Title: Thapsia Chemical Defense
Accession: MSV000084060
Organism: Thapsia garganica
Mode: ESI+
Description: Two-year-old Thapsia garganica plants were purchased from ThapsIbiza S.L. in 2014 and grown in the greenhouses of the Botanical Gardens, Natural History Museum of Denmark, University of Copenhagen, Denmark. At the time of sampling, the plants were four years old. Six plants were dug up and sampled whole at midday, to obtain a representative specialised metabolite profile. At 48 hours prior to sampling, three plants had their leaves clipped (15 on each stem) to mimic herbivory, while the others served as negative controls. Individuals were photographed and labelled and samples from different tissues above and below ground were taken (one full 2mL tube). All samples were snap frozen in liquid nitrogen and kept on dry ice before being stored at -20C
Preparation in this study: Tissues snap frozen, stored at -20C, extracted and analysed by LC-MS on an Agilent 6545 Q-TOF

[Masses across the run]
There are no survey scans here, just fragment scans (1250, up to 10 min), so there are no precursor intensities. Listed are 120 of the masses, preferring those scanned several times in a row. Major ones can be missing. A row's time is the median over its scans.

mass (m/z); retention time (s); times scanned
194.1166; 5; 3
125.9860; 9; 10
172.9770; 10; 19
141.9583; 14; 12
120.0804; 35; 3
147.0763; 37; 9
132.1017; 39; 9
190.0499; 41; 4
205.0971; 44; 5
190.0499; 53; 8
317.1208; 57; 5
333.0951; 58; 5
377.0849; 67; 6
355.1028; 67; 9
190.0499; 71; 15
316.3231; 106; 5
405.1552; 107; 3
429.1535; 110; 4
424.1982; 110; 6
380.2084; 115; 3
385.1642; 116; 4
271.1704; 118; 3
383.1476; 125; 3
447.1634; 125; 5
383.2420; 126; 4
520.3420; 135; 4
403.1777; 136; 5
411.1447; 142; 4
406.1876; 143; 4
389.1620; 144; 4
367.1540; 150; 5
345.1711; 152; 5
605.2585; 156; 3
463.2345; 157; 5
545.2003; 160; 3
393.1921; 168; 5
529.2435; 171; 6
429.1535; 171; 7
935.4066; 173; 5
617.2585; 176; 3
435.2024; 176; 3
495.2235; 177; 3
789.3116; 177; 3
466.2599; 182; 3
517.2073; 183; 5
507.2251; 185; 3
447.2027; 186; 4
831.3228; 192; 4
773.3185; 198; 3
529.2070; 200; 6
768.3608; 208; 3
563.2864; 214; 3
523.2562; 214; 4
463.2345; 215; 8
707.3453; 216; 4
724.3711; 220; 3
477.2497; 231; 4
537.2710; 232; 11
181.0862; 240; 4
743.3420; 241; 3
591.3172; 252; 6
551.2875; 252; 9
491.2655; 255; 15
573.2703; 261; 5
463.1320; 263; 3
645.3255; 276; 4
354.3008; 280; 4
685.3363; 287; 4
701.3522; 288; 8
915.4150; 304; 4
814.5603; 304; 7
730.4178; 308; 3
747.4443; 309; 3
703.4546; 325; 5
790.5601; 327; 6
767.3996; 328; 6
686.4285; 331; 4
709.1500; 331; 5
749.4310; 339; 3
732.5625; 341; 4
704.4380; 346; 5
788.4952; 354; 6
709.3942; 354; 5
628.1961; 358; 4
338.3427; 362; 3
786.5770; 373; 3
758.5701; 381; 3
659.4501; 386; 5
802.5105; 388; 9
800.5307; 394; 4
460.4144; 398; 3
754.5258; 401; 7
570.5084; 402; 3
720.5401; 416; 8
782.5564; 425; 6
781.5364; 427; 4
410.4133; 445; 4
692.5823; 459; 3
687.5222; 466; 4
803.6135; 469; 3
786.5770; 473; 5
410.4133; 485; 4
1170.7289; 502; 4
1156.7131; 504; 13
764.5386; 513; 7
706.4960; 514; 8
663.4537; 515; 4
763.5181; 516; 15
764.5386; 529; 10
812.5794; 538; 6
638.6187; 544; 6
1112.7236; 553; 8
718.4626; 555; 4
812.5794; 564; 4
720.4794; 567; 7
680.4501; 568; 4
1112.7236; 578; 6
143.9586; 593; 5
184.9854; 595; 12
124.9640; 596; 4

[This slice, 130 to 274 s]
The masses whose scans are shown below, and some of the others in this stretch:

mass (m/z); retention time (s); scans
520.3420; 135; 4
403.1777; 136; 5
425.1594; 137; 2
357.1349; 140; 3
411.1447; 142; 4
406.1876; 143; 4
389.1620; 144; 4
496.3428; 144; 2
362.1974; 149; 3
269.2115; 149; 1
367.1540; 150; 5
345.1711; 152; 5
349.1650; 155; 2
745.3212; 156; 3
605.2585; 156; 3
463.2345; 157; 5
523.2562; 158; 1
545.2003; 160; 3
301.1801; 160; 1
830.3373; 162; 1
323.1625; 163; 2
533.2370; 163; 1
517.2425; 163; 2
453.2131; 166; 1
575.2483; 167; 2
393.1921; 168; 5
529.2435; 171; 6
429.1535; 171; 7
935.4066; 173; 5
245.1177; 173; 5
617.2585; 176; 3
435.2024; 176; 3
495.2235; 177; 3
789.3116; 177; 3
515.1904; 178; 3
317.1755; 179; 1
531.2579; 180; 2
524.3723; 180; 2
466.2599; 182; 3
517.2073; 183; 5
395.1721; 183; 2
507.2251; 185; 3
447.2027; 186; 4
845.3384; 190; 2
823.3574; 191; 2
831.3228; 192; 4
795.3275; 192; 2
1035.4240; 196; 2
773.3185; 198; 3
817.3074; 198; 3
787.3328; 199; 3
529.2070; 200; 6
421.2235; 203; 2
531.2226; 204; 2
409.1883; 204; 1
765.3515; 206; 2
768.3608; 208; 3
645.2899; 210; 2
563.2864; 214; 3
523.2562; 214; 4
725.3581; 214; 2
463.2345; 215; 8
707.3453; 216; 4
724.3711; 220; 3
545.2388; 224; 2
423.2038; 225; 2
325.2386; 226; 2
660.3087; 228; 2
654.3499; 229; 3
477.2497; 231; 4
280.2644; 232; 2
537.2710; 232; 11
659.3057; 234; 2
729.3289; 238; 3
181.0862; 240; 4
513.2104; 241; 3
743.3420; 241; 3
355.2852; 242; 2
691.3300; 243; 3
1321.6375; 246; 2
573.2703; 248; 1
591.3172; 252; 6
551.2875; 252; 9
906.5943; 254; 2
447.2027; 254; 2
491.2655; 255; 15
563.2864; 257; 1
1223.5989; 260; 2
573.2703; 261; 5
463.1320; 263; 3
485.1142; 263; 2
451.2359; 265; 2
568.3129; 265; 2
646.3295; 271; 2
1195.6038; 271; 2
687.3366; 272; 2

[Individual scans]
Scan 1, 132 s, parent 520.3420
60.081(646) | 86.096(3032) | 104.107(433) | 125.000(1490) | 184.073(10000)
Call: [M+H]+ of LPC 18:2, C26H50NO7P (rule-based lipid annotation).
Peaks: 60.081: C3H10N+ | 86.096: C5H12N+ | 104.107: C5H14NO+ | 125.000: C2H6O4P+ | 184.073: C5H15NO4P+

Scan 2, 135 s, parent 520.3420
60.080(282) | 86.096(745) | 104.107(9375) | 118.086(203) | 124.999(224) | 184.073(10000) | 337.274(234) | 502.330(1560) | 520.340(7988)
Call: Lipid: LPC 18:2 (C26H50NO7P, [M+H]+). The chain is known only by its carbons and double bonds.
Peaks: 86.096: C5H12N+ | 104.107: C5H14NO+ | 184.073: C5H15NO4P+ | 502.330: C26H49NO6P+ | 520.340: precursor

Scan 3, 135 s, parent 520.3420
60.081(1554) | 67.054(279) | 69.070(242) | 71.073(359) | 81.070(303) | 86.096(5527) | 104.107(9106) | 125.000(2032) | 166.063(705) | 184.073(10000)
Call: [M+H]+ of LPC 18:2, C26H50NO7P (rule-based lipid annotation). The chain is known only by its carbons and double bonds.
Peaks: 60.081: C3H10N+ | 86.096: C5H12N+ | 104.107: C5H14NO+ | 125.000: C2H6O4P+ | 166.063: C5H13NO3P+ | 184.073: C5H15NO4P+

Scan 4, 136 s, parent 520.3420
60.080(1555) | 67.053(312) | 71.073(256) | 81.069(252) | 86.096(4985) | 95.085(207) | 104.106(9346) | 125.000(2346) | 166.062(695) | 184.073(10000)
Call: LPC 18:2, C26H50NO7P, [M+H]+; lysophosphatidylcholine by its class-specific fragments.
Peaks: 60.080: C3H10N+ | 86.096: C5H12N+ | 104.106: C5H14NO+ | 125.000: C2H6O4P+ | 166.062: C5H13NO3P+ | 184.073: C5H15NO4P+

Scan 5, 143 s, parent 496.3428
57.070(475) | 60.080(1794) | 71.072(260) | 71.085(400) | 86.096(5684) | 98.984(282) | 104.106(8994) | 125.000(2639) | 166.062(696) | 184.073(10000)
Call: Fragments are those of a lysophosphatidylcholine. Mass fits LPC 16:0, C24H50NO7P, as [M+H]+. Branching and the place of the chain on the backbone are not determined.
Peaks: 57.070: C4H9+ | 60.080: C3H10N+ | 71.085: C5H11+ | 86.096: C5H12N+ | 104.106: C5H14NO+ | 125.000: C2H6O4P+ | 166.062: C5H13NO3P+ | 184.073: C5H15NO4P+

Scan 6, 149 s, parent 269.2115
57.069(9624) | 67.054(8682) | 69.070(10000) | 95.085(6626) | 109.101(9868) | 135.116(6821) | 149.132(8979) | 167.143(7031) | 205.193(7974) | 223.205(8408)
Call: The ion is C16H29O3+.
Peaks: 57.069: C4H9+ | 67.054: C5H7+ | 69.070: C5H9+ | 95.085: C7H11+ | 109.101: C8H13+ | 135.116: C10H15+ | 149.132: C11H17+ | 167.143: C11H19O+ | 205.193: C15H25+ | 223.205: C15H27O+
Possible structures for C16H28O3 [M+H]+ (probability): oxacycloheptadecane-2,14-dione, O=C1CCCCCCCCCCCC(=O)OCCC1 7% | oxacycloheptadecane-2,13-dione, O=C1CCCCCCCCCCC(=O)OCCCC1 7% | not listed 86%

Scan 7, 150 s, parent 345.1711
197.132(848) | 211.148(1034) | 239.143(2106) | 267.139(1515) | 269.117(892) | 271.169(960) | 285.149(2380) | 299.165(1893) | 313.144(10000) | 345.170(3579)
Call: Best ion formula, uncertain: C20H25O5+.
Peaks: 197.132: C15H17+ | 211.148: C16H19+ | 239.143: C17H19O+ | 267.139: C18H19O2+ | 269.117: C17H17O3+ | 271.169: C18H23O2+ | 285.149: C18H21O3+ | 299.165: C19H23O3+ | 313.144: C19H21O4+ | 345.170: precursor

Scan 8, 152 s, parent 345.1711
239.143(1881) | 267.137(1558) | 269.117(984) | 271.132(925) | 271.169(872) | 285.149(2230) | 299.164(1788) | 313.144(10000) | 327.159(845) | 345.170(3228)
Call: Best ion formula, uncertain: C20H25O5+.
Peaks: 239.143: C17H19O+ | 267.137: C18H19O2+ | 269.117: C17H17O3+ | 271.132: C17H19O3+ | 271.169: C18H23O2+ | 285.149: C18H21O3+ | 299.164: C19H23O3+ | 313.144: C19H21O4+ | 327.159: C20H23O4+ | 345.170: precursor

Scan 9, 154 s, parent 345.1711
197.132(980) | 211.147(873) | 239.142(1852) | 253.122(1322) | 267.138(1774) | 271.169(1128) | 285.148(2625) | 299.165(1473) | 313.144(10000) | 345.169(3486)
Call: Best ion formula, uncertain: C20H25O5+.
Peaks: 197.132: C15H17+ | 211.147: C16H19+ | 239.142: C17H19O+ | 253.122: C17H17O2+ | 267.138: C18H19O2+ | 271.169: C18H23O2+ | 285.148: C18H21O3+ | 299.165: C19H23O3+ | 313.144: C19H21O4+ | 345.169: precursor

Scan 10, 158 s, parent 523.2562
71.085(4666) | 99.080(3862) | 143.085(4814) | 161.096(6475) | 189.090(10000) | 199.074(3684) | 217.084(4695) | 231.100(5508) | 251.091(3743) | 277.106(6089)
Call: Best ion formula, uncertain: C27H39O10+.
Peaks: 71.085: C5H11+ | 99.080: C6H11O+ | 143.085: C11H11+ | 161.096: C11H13O+ | 189.090: C12H13O2+ | 199.074: C13H11O2+ | 217.084: C13H13O3+ | 231.100: C14H15O3+ | 251.091: C13H15O5+ | 277.106: C15H17O5+

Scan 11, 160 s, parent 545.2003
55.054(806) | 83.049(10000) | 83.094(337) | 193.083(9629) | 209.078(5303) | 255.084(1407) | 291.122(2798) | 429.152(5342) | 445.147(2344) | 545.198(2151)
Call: C26H34NaO11+; most likely C26H34O11 as [M+Na]+. No structure assigned. Class: Benzodioxoles.
Peaks: 55.054: C4H7+ | 83.049: C5H7O+ | 193.083: C9H14NaO3+ | 209.078: C9H14NaO4+ | 291.122: C16H19O5+ | 545.198: precursor
Possible structures for C26H34O11 [M+Na]+ (probability): CC=C(C)C(=O)OC(c1cc(OC)c2c(c1)OCO2)C(C)OC(=O)C(C)(O)C(C)OC(=O)C1(C)OC1C 43% | COc1cc(C(OC(=O)C(C)(O)C(C)OC(=O)C=C(C)C)C(C)OC(=O)C2(C)OC2C)cc2c1OCO2 6% | CC=C(C)C(=O)OC(C)C(C)(O)C(=O)OC(c1cc(OC)c2c(c1)OCO2)C(C)OC(=O)C1(C)OC1C 5% | not listed 46%

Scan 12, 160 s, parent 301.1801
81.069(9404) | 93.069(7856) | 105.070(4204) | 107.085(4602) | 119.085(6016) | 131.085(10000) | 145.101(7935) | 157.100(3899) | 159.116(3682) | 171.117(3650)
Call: The ion is C19H25O3+.
Peaks: 81.069: C6H9+ | 93.069: C7H9+ | 105.070: C8H9+ | 107.085: C8H11+ | 119.085: C9H11+ | 131.085: C10H11+ | 145.101: C11H13+ | 157.100: C12H13+ | 159.116: C12H15+ | 171.117: C13H15+

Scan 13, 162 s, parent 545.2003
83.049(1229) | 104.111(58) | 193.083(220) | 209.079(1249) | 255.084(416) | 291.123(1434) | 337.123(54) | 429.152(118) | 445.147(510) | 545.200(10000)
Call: C26H34NaO11+; most likely C26H34O11 as [M+Na]+. No structure assigned.
Peaks: 83.049: C5H7O+ | 193.083: C9H14NaO3+ | 291.123: C16H19O5+ | 545.200: precursor
Possible structures for C26H34O11 [M+Na]+ (probability): CC=C(C)C(=O)OC(c1cc(OC)c2c(c1)OCO2)C(C)OC(=O)C(C)(O)C(C)OC(=O)C1(C)OC1C 43% | COc1cc(C(OC(=O)C(C)(O)C(C)OC(=O)C=C(C)C)C(C)OC(=O)C2(C)OC2C)cc2c1OCO2 6% | CC=C(C)C(=O)OC(C)C(C)(O)C(=O)OC(c1cc(OC)c2c(c1)OCO2)C(C)OC(=O)C1(C)OC1C 5% | not listed 46%

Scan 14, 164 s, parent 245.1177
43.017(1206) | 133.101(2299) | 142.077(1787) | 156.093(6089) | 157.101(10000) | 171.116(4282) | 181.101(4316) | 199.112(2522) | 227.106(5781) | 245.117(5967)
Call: Level 3: related to the [M+H]+ ion of 3-hydroxy-3,5a,9-trimethyl-3a,4,5,9b-tetrahydrobenzo[g][1]benzofuran-2,8-dione, CC1=C2C3OC(=O)C(C)(O)C3CCC2(C)C=CC1=O, with -H2O (-18.0106 Da). Ion formula C15H17O3+. The formula is firmer than the structure.
Peaks: 157.101: C12H13+ | 171.116: C13H15+ | 181.101: C14H13+ | 199.112: C14H15O+ | 227.106: C15H15O2+ | 245.117: precursor

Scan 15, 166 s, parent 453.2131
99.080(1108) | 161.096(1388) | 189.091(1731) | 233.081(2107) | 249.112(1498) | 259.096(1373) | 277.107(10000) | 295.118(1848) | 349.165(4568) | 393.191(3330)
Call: C23H33O9+; most likely C23H32O9 as [M+H]+. No structure assigned. Class: Prenol lipids.
Peaks: 99.080: C6H11O+ | 161.096: C11H13O+ | 189.091: C12H13O2+ | 233.081: C13H13O4+ | 249.112: C14H17O4+ | 259.096: C15H15O4+ | 277.107: C15H17O5+ | 295.118: C15H19O6+ | 349.165: C19H25O6+ | 393.191: C21H29O7+

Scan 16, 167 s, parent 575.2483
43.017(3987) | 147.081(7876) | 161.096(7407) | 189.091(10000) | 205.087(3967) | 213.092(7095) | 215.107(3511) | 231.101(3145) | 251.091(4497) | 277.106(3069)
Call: C28H40NaO11+; most likely C28H40O11 as [M+Na]+. No structure assigned. This ion alone may not settle the call.
Peaks: 43.017: C2H3O+ | 147.081: C10H11O+ | 161.096: C11H13O+ | 189.091: C12H13O2+ | 205.087: C12H13O3+ | 215.107: C14H15O2+ | 231.101: C14H15O3+ | 251.091: C13H15O5+

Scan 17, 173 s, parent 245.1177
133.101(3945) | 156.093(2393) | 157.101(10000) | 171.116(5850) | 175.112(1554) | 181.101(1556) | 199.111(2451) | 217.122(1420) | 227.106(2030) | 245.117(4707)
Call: The ion is C15H17O3+.
Peaks: 133.101: C10H13+ | 157.101: C12H13+ | 171.116: C13H15+ | 175.112: C12H15O+ | 181.101: C14H13+ | 199.111: C14H15O+ | 217.122: C14H17O2+ | 227.106: C15H15O2+ | 245.117: precursor

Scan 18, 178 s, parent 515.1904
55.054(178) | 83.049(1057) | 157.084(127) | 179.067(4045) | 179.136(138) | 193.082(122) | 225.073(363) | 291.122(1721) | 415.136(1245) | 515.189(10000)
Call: C25H32NaO10+; most likely C25H32O10 as [M+Na]+. No structure assigned. Class: Benzodioxoles.
Peaks: 55.054: C4H7+ | 83.049: C5H7O+ | 179.067: C8H12NaO3+ | 225.073: C9H14NaO5+ | 515.189: precursor

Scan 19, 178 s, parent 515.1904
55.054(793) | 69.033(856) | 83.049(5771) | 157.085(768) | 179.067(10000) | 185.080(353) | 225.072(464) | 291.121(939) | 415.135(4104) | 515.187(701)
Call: C25H32NaO10+; most likely C25H32O10 as [M+Na]+. No structure assigned. Class: Benzodioxoles.
Peaks: 55.054: C4H7+ | 69.033: C4H5O+ | 83.049: C5H7O+ | 157.085: C8H13O3+ | 179.067: C8H12NaO3+ | 225.072: C9H14NaO5+ | 515.187: precursor

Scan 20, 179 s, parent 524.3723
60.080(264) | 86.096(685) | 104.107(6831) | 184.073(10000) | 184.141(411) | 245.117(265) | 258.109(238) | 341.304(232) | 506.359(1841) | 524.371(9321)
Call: [M+H]+ of LPC 18:0, C26H54NO7P (rule-based lipid annotation).
Peaks: 86.096: C5H12N+ | 104.107: C5H14NO+ | 184.073: C5H15NO4P+ | 506.359: C26H53NO6P+ | 524.371: precursor

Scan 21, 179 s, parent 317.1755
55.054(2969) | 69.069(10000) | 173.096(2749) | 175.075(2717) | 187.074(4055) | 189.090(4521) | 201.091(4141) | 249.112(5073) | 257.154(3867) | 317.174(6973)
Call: C19H25O4+; most likely C19H24O4 as [M+H]+. No structure assigned.
Peaks: 55.054: C4H7+ | 69.069: C5H9+ | 173.096: C12H13O+ | 175.075: C11H11O2+ | 187.074: C12H11O2+ | 189.090: C12H13O2+ | 201.091: C13H13O2+ | 249.112: C14H17O4+ | 257.154: C17H21O2+ | 317.174: precursor

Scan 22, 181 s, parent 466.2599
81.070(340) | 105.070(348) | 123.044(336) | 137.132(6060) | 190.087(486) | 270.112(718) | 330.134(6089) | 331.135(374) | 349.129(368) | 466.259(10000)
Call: Level 4: C28H35NO5 | [M+H]+.
Peaks: 81.070: C6H9+ | 105.070: C8H9+ | 123.044: C7H7O2+ | 137.132: C10H17+ | 190.087: C11H12NO2+ | 270.112: C16H16NO3+ | 330.134: C18H20NO5+ | 466.259: precursor

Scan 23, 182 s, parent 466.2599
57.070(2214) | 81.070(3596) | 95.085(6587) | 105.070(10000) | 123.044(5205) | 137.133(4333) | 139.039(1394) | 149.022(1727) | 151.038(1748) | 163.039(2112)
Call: Fragments with one fitting formula: 137.133 C10H17+, 105.070 C8H9+, 95.085 C7H11+, 81.070 C6H9+, 57.070 C4H9+. Ranked ion formulas (unconfirmed): C28H36NO5+, score 0.49.

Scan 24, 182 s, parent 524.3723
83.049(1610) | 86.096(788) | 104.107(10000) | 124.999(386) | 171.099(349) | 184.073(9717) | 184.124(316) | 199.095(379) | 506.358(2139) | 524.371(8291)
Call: lysophosphatidylcholine; LPC 18:0; C26H54NO7P; [M+H]+.
Peaks: 83.049: C5H7O+ | 86.096: C5H12N+ | 104.107: C5H14NO+ | 184.073: C5H15NO4P+ | 506.358: C26H53NO6P+ | 524.371: precursor

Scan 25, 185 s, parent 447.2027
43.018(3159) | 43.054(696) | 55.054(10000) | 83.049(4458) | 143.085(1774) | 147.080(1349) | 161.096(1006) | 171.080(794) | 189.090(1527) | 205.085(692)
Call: C24H31O8+; most likely C24H30O8 as [M+H]+. No structure assigned.
Peaks: 43.018: C2H3O+ | 43.054: C3H7+ | 55.054: C4H7+ | 83.049: C5H7O+ | 143.085: C11H11+ | 147.080: C10H11O+ | 161.096: C11H13O+ | 171.080: C12H11O+ | 189.090: C12H13O2+ | 205.085: C12H13O3+

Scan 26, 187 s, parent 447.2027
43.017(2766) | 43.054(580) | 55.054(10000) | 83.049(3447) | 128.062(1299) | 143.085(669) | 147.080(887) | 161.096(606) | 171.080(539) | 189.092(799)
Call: C24H31O8+; most likely C24H30O8 as [M+H]+. No structure assigned.
Peaks: 43.017: C2H3O+ | 43.054: C3H7+ | 55.054: C4H7+ | 83.049: C5H7O+ | 143.085: C11H11+ | 147.080: C10H11O+ | 161.096: C11H13O+ | 171.080: C12H11O+ | 189.092: C12H13O2+

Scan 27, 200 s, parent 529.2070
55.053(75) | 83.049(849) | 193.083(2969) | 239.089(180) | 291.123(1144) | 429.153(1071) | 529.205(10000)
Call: Likely Neohelmanthicin A, CC=C(C)C(=O)OC(c1cc(OC)c2c(c1)OCO2)C(C)OC(=O)C(C)(O)C(C)OC(=O)C(C)=CC (C26H34O10, [M+Na]+). Class: Benzodioxoles.
Peaks: 83.049: C5H7O+ from *C(=O)C(C)=CC | 193.083: C9H14NaO3+ | 291.123: C16H19O5+ from *C(C)C(OC(=O)C(C)=CC)c1cc(OC)c2c(c1)OCO2 | 529.205: precursor
Possible structures for C26H34O10 [M+Na]+ (probability): Neohelmanthicin A, CC=C(C)C(=O)OC(c1cc(OC)c2c(c1)OCO2)C(C)OC(=O)C(C)(O)C(C)OC(=O)C(C)=CC 73% | CC=C(C)C(=O)OC(c1cc(OC)c2c(c1)OCO2)C(C)OC(=O)C(C)(OC(=O)C(C)=CC)C(C)O 3% | not listed 24%

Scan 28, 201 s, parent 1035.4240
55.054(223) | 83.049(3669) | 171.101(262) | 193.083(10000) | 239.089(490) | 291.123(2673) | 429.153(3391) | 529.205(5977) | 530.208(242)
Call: Appears at about the same time as scan 27, and together they fit one molecule, C26H34O10, as [M+Na]+ there and [2M+Na]+ here. That would make the ion C52H68NaO20+.
Peaks: 83.049: C5H7O+ | 193.083: C9H14NaO3+ | 239.089: C10H16NaO5+ | 291.123: C16H19O5+

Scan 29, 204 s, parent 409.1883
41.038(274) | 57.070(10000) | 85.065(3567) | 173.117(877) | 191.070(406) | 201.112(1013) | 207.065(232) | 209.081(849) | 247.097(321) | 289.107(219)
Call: Best ion formula, uncertain: C21H29O8+.
Peaks: 57.070: C4H9+ | 85.065: C5H9O+ | 173.117: C9H17O3+ | 191.070: C11H11O3+ | 201.112: C10H17O4+ | 209.081: C11H13O4+

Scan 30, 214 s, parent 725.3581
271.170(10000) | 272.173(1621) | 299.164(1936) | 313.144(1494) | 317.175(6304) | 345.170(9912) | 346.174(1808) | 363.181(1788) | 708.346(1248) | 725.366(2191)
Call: Best ion formula, uncertain: C40H53O12+.
Peaks: 271.170: C18H23O2+ | 299.164: C19H23O3+ | 313.144: C19H21O4+ | 317.175: C19H25O4+ | 345.170: C20H25O5+ | 363.181: C20H27O6+

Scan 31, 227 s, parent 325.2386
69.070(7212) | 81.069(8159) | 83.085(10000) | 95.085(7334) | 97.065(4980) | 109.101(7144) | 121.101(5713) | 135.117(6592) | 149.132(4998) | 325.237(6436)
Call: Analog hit: MG 16:1 | [M+H-H2O]+ | delta +13.9793 | +O -H2. That gives C19H33O4+. Most simply CH2 oxidized to a carbonyl, position undetermined. The formula is firmer than the structure.
Peaks: 69.070: C5H9+ | 81.069: C6H9+ | 83.085: C6H11+ | 95.085: C7H11+ | 97.065: C6H9O+ | 109.101: C8H13+ | 121.101: C9H13+ | 135.117: C10H15+ | 149.132: C11H17+ | 325.237: precursor

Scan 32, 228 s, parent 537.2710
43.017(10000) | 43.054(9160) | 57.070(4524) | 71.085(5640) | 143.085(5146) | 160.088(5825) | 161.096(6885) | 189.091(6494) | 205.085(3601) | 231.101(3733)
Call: The ion is C28H41O10+.
Peaks: 43.017: C2H3O+ | 43.054: C3H7+ | 57.070: C4H9+ | 71.085: C5H11+ | 143.085: C11H11+ | 161.096: C11H13O+ | 189.091: C12H13O2+ | 205.085: C12H13O3+ | 231.101: C14H15O3+

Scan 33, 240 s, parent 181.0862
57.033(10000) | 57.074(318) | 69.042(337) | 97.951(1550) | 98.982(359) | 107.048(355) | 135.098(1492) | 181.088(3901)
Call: C10H13O3+; most likely C10H12O3 as [M+H]+. No structure assigned.
Peaks: 57.033: C3H5O+

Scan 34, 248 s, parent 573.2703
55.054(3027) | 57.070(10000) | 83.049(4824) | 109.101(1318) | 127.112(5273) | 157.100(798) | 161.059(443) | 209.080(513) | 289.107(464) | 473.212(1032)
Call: Tentatively Neohelmanthicin B, CC=C(C)C(=O)OC(c1cc(OC)c2c(c1)OCO2)C(C)OC(=O)C(C)(O)C(C)OC(=O)CCCCCCC (C29H42O10, [M+Na]+).
Peaks: 55.054: C4H7+ | 57.070: C4H9+ | 83.049: C5H7O+ | 109.101: C8H13+ | 127.112: C8H15O+ | 157.100: C12H13+ | 161.059: C10H9O2+ | 209.080: C11H13O4+ | 289.107: C16H17O5+ | 473.212: C24H34NaO8+
Possible structures for C29H42O10 [M+Na]+ (probability): Neohelmanthicin B, CC=C(C)C(=O)OC(c1cc(OC)c2c(c1)OCO2)C(C)OC(=O)C(C)(O)C(C)OC(=O)CCCCCCC 66% | not listed 34%

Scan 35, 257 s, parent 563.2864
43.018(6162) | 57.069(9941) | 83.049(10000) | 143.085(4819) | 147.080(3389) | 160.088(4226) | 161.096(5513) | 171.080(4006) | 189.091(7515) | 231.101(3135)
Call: Best ion formula, uncertain: C30H43O10+.
Peaks: 43.018: C2H3O+ | 57.069: C4H9+ | 83.049: C5H7O+ | 143.085: C11H11+ | 147.080: C10H11O+ | 161.096: C11H13O+ | 171.080: C12H11O+ | 189.091: C12H13O2+ | 231.101: C14H15O3+

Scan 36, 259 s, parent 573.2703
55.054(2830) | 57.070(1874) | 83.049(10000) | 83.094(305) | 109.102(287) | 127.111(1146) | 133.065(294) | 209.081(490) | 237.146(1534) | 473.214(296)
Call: Likely Neohelmanthicin B, CC=C(C)C(=O)OC(c1cc(OC)c2c(c1)OCO2)C(C)OC(=O)C(C)(O)C(C)OC(=O)CCCCCCC (C29H42O10, [M+Na]+).
Peaks: 55.054: C4H7+ | 57.070: C4H9+ | 83.049: C5H7O+ from *C(=O)C(C)=CC | 127.111: C8H15O+ from *C(=O)CCCCCCC | 209.081: C11H13O4+ | 237.146: C12H22NaO3+
Possible structures for C29H42O10 [M+Na]+ (probability): Neohelmanthicin B, CC=C(C)C(=O)OC(c1cc(OC)c2c(c1)OCO2)C(C)OC(=O)C(C)(O)C(C)OC(=O)CCCCCCC 77% | not listed 23%

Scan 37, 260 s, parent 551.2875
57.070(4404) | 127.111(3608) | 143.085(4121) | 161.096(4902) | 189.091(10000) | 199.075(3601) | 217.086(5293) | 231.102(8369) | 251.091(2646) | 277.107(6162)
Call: This mass peaks at the same time as that of scan 34, and together they fit one molecule, C29H42O10, as [M+Na]+ there and [M+H]+ here. So this ion is probably C29H43O10+.
Peaks: 57.070: C4H9+ | 127.111: C8H15O+ | 143.085: C11H11+ | 161.096: C11H13O+ | 189.091: C12H13O2+ | 199.075: C13H11O2+ | 217.086: C13H13O3+ | 231.102: C14H15O3+ | 251.091: C13H15O5+ | 277.107: C15H17O5+
Possible structures for C29H44O11 [M+H-H2O]+ (probability): CCCCCCCC(=O)OC1C(O)C(C)=C2C1C(C)(OC(C)=O)CC(OC(=O)CCC)C1(O)C2OC(=O)C1(C)O 11% | not listed 89%

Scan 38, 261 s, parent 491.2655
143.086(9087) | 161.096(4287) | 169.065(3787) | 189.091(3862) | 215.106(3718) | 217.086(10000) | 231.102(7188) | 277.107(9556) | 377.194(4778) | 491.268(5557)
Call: Fragments with one fitting formula: 143.086 C11H11+.

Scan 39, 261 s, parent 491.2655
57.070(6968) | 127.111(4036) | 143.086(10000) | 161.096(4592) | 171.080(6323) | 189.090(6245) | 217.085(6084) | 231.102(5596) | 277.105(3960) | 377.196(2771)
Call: C27H39O8+; most likely C27H38O8 as [M+H]+. No structure assigned. This scan alone may not settle the call.
Peaks: 57.070: C4H9+ | 127.111: C8H15O+ | 143.086: C11H11+ | 161.096: C11H13O+ | 171.080: C12H11O+ | 189.090: C12H13O2+ | 217.085: C13H13O3+ | 231.102: C14H15O3+ | 277.105: C15H17O5+ | 377.196: C21H29O6+

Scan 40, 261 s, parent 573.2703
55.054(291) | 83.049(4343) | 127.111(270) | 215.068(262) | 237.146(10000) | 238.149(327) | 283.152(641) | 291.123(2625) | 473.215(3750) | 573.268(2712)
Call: Likely Neohelmanthicin B, CC=C(C)C(=O)OC(c1cc(OC)c2c(c1)OCO2)C(C)OC(=O)C(C)(O)C(C)OC(=O)CCCCCCC (C29H42O10, [M+Na]+). Class: Benzodioxoles.
Peaks: 83.049: C5H7O+ from *C(=O)C(C)=CC | 291.123: C16H19O5+ from *C(C)C(OC(=O)C(C)=CC)c1cc(OC)c2c(c1)OCO2 | 573.268: precursor
Possible structures for C29H42O10 [M+Na]+ (probability): Neohelmanthicin B, CC=C(C)C(=O)OC(c1cc(OC)c2c(c1)OCO2)C(C)OC(=O)C(C)(O)C(C)OC(=O)CCCCCCC 71% | not listed 29%

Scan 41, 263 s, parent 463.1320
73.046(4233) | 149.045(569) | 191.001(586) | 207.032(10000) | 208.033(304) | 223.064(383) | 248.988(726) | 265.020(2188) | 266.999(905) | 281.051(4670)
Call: Reads as siloxane background ion.

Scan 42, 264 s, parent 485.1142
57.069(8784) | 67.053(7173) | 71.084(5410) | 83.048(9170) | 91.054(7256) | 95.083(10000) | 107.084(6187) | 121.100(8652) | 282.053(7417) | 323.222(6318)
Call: Best ion formula, uncertain: C23H21F3N2NaO3S+. This ion alone may not settle the call.
Peaks: 57.069: C4H9+ | 67.053: C5H7+ | 83.048: C5H7O+ | 91.054: C7H7+ | 121.100: C9H13+

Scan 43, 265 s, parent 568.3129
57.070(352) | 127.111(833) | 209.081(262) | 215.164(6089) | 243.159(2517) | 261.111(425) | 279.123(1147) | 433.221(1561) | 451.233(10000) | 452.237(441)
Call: Comes out with scan 36, and the two masses fit one molecule, C29H42O10, as [M+Na]+ there and [M+NH4]+ here. That would make the ion C29H46NO10+.
Peaks: 127.111: C8H15O+ | 215.164: C12H23O3+ | 243.159: C13H23O4+ | 261.111: C15H17O4+ | 279.123: C15H19O5+ | 433.221: C24H33O7+ | 451.233: C24H35O8+
Possible structures for C29H42O10 [M+NH4]+ (probability): Neohelmanthicin B, CC=C(C)C(=O)OC(c1cc(OC)c2c(c1)OCO2)C(C)OC(=O)C(C)(O)C(C)OC(=O)CCCCCCC 39% | not listed 61%

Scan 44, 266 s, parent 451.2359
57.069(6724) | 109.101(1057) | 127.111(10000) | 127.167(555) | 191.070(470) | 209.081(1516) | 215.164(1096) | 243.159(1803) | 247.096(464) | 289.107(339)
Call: Fragments with one fitting formula: 109.101 C8H13+, 57.069 C4H9+. Ranked ion formulas (unconfirmed): C24H35O8+, score 0.37.

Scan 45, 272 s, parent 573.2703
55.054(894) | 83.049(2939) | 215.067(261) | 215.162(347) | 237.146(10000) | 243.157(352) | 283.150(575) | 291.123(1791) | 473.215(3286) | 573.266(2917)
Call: Likely Neohelmanthicin B, CC=C(C)C(=O)OC(c1cc(OC)c2c(c1)OCO2)C(C)OC(=O)C(C)(O)C(C)OC(=O)CCCCCCC (C29H42O10, [M+Na]+). Class: Benzodioxoles.
Peaks: 55.054: C4H7+ | 83.049: C5H7O+ from *C(=O)C(C)=CC | 237.146: C12H22NaO3+ | 283.150: C13H24NaO5+ | 291.123: C16H19O5+ from *C(C)C(OC(=O)C(C)=CC)c1cc(OC)c2c(c1)OCO2 | 573.266: precursor
Possible structures for C29H42O10 [M+Na]+ (probability): Neohelmanthicin B, CC=C(C)C(=O)OC(c1cc(OC)c2c(c1)OCO2)C(C)OC(=O)C(C)(O)C(C)OC(=O)CCCCCCC 71% | not listed 29%

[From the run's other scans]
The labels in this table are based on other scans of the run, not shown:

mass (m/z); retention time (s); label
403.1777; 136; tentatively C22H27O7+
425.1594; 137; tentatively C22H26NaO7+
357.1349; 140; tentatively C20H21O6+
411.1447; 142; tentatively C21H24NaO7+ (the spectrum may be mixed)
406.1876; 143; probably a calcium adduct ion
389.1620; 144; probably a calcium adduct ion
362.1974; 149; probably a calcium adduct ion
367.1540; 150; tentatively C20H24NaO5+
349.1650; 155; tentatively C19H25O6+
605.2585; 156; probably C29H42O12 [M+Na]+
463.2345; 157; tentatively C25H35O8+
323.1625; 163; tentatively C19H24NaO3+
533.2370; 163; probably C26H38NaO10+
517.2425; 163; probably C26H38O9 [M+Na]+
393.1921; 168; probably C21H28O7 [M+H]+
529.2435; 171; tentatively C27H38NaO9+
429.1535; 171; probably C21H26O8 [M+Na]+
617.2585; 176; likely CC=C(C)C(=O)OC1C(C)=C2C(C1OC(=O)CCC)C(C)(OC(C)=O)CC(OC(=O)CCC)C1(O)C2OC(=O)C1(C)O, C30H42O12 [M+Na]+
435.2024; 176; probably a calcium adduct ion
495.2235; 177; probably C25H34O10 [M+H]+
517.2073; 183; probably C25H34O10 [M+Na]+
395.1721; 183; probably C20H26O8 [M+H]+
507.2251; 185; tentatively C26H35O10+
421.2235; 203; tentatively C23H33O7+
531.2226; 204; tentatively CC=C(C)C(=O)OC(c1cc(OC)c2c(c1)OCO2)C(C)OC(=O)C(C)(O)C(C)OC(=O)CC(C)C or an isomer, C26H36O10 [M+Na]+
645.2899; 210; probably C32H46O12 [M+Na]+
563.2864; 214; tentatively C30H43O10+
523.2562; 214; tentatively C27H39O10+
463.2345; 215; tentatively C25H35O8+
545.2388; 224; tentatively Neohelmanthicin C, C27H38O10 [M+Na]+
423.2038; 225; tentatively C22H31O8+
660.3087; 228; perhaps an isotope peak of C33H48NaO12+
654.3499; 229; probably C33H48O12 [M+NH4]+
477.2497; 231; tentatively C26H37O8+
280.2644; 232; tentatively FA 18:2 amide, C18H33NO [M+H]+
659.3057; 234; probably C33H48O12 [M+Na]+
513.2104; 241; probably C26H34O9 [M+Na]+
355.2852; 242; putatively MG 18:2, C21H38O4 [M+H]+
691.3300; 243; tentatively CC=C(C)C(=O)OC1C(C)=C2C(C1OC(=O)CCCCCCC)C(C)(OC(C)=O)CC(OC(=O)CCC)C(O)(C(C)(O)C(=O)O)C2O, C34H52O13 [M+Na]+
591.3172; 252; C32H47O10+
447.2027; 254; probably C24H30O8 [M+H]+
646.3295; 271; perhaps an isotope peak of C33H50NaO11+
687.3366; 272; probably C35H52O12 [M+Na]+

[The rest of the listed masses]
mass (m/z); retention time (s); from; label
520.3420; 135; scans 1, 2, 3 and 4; LPC 18:2, C26H50NO7P [M+H]+
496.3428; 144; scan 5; LPC 16:0, C24H50NO7P [M+H]+
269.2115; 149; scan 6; C16H29O3+
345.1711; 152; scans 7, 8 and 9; tentatively C20H25O5+
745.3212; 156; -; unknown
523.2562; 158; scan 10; tentatively C27H39O10+
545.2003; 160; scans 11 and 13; probably C26H34O11 [M+Na]+
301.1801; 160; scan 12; C19H25O3+
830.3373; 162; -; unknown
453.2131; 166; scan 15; probably C23H32O9 [M+H]+
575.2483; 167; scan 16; probably C28H40O11 [M+Na]+
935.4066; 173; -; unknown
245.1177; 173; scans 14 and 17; C15H17O3+
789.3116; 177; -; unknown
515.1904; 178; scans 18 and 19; probably C25H32O10 [M+Na]+
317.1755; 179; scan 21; probably C19H24O4 [M+H]+
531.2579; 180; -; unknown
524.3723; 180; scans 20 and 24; LPC 18:0, C26H54NO7P [M+H]+
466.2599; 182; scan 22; probably C28H35NO5 [M+H]+
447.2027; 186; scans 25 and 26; probably C24H30O8 [M+H]+
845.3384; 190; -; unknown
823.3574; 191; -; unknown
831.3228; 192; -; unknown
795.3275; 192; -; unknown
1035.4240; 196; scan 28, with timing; probably [2M+Na]+ of the molecule that gives 529.2070 (likely Neohelmanthicin A)
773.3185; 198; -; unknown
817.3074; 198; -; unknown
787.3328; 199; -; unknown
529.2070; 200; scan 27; likely Neohelmanthicin A, C26H34O10 [M+Na]+
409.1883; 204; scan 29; tentatively C21H29O8+
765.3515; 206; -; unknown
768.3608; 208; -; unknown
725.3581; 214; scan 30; tentatively C40H53O12+
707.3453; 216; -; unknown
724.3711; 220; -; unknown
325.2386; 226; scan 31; C19H33O4+
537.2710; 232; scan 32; C28H41O10+
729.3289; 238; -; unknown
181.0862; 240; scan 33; probably C10H12O3 [M+H]+
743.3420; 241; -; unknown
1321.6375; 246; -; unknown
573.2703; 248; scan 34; tentatively Neohelmanthicin B, C29H42O10 [M+Na]+
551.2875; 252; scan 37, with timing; probably [M+H]+ of the molecule that gives 573.2703 (tentatively Neohelmanthicin B)
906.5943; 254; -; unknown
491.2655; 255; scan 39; probably C27H38O8 [M+H]+
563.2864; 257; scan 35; tentatively C30H43O10+
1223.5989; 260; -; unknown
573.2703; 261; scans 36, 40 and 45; likely Neohelmanthicin B, C29H42O10 [M+Na]+
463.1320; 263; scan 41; probably a siloxane background ion
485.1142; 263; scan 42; tentatively C23H21F3N2NaO3S+
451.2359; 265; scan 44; unknown
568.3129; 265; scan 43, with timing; probably [M+NH4]+ of the molecule that gives 573.2703 (likely Neohelmanthicin B)
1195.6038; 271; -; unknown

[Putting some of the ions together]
- At 200 s, 2 masses probably come from one molecule, likely Neohelmanthicin A (C26H34O10): 529.2070 [M+Na]+ and 1035.4240 [2M+Na]+.
- At 248 s, 2 masses probably come from one molecule, tentatively Neohelmanthicin B (C29H42O10): 573.2703 [M+Na]+ and 551.2875 [M+H]+.
- At 261 s, 2 masses probably come from one molecule, likely Neohelmanthicin B (C29H42O10): 573.2703 [M+Na]+ and 568.3129 [M+NH4]+.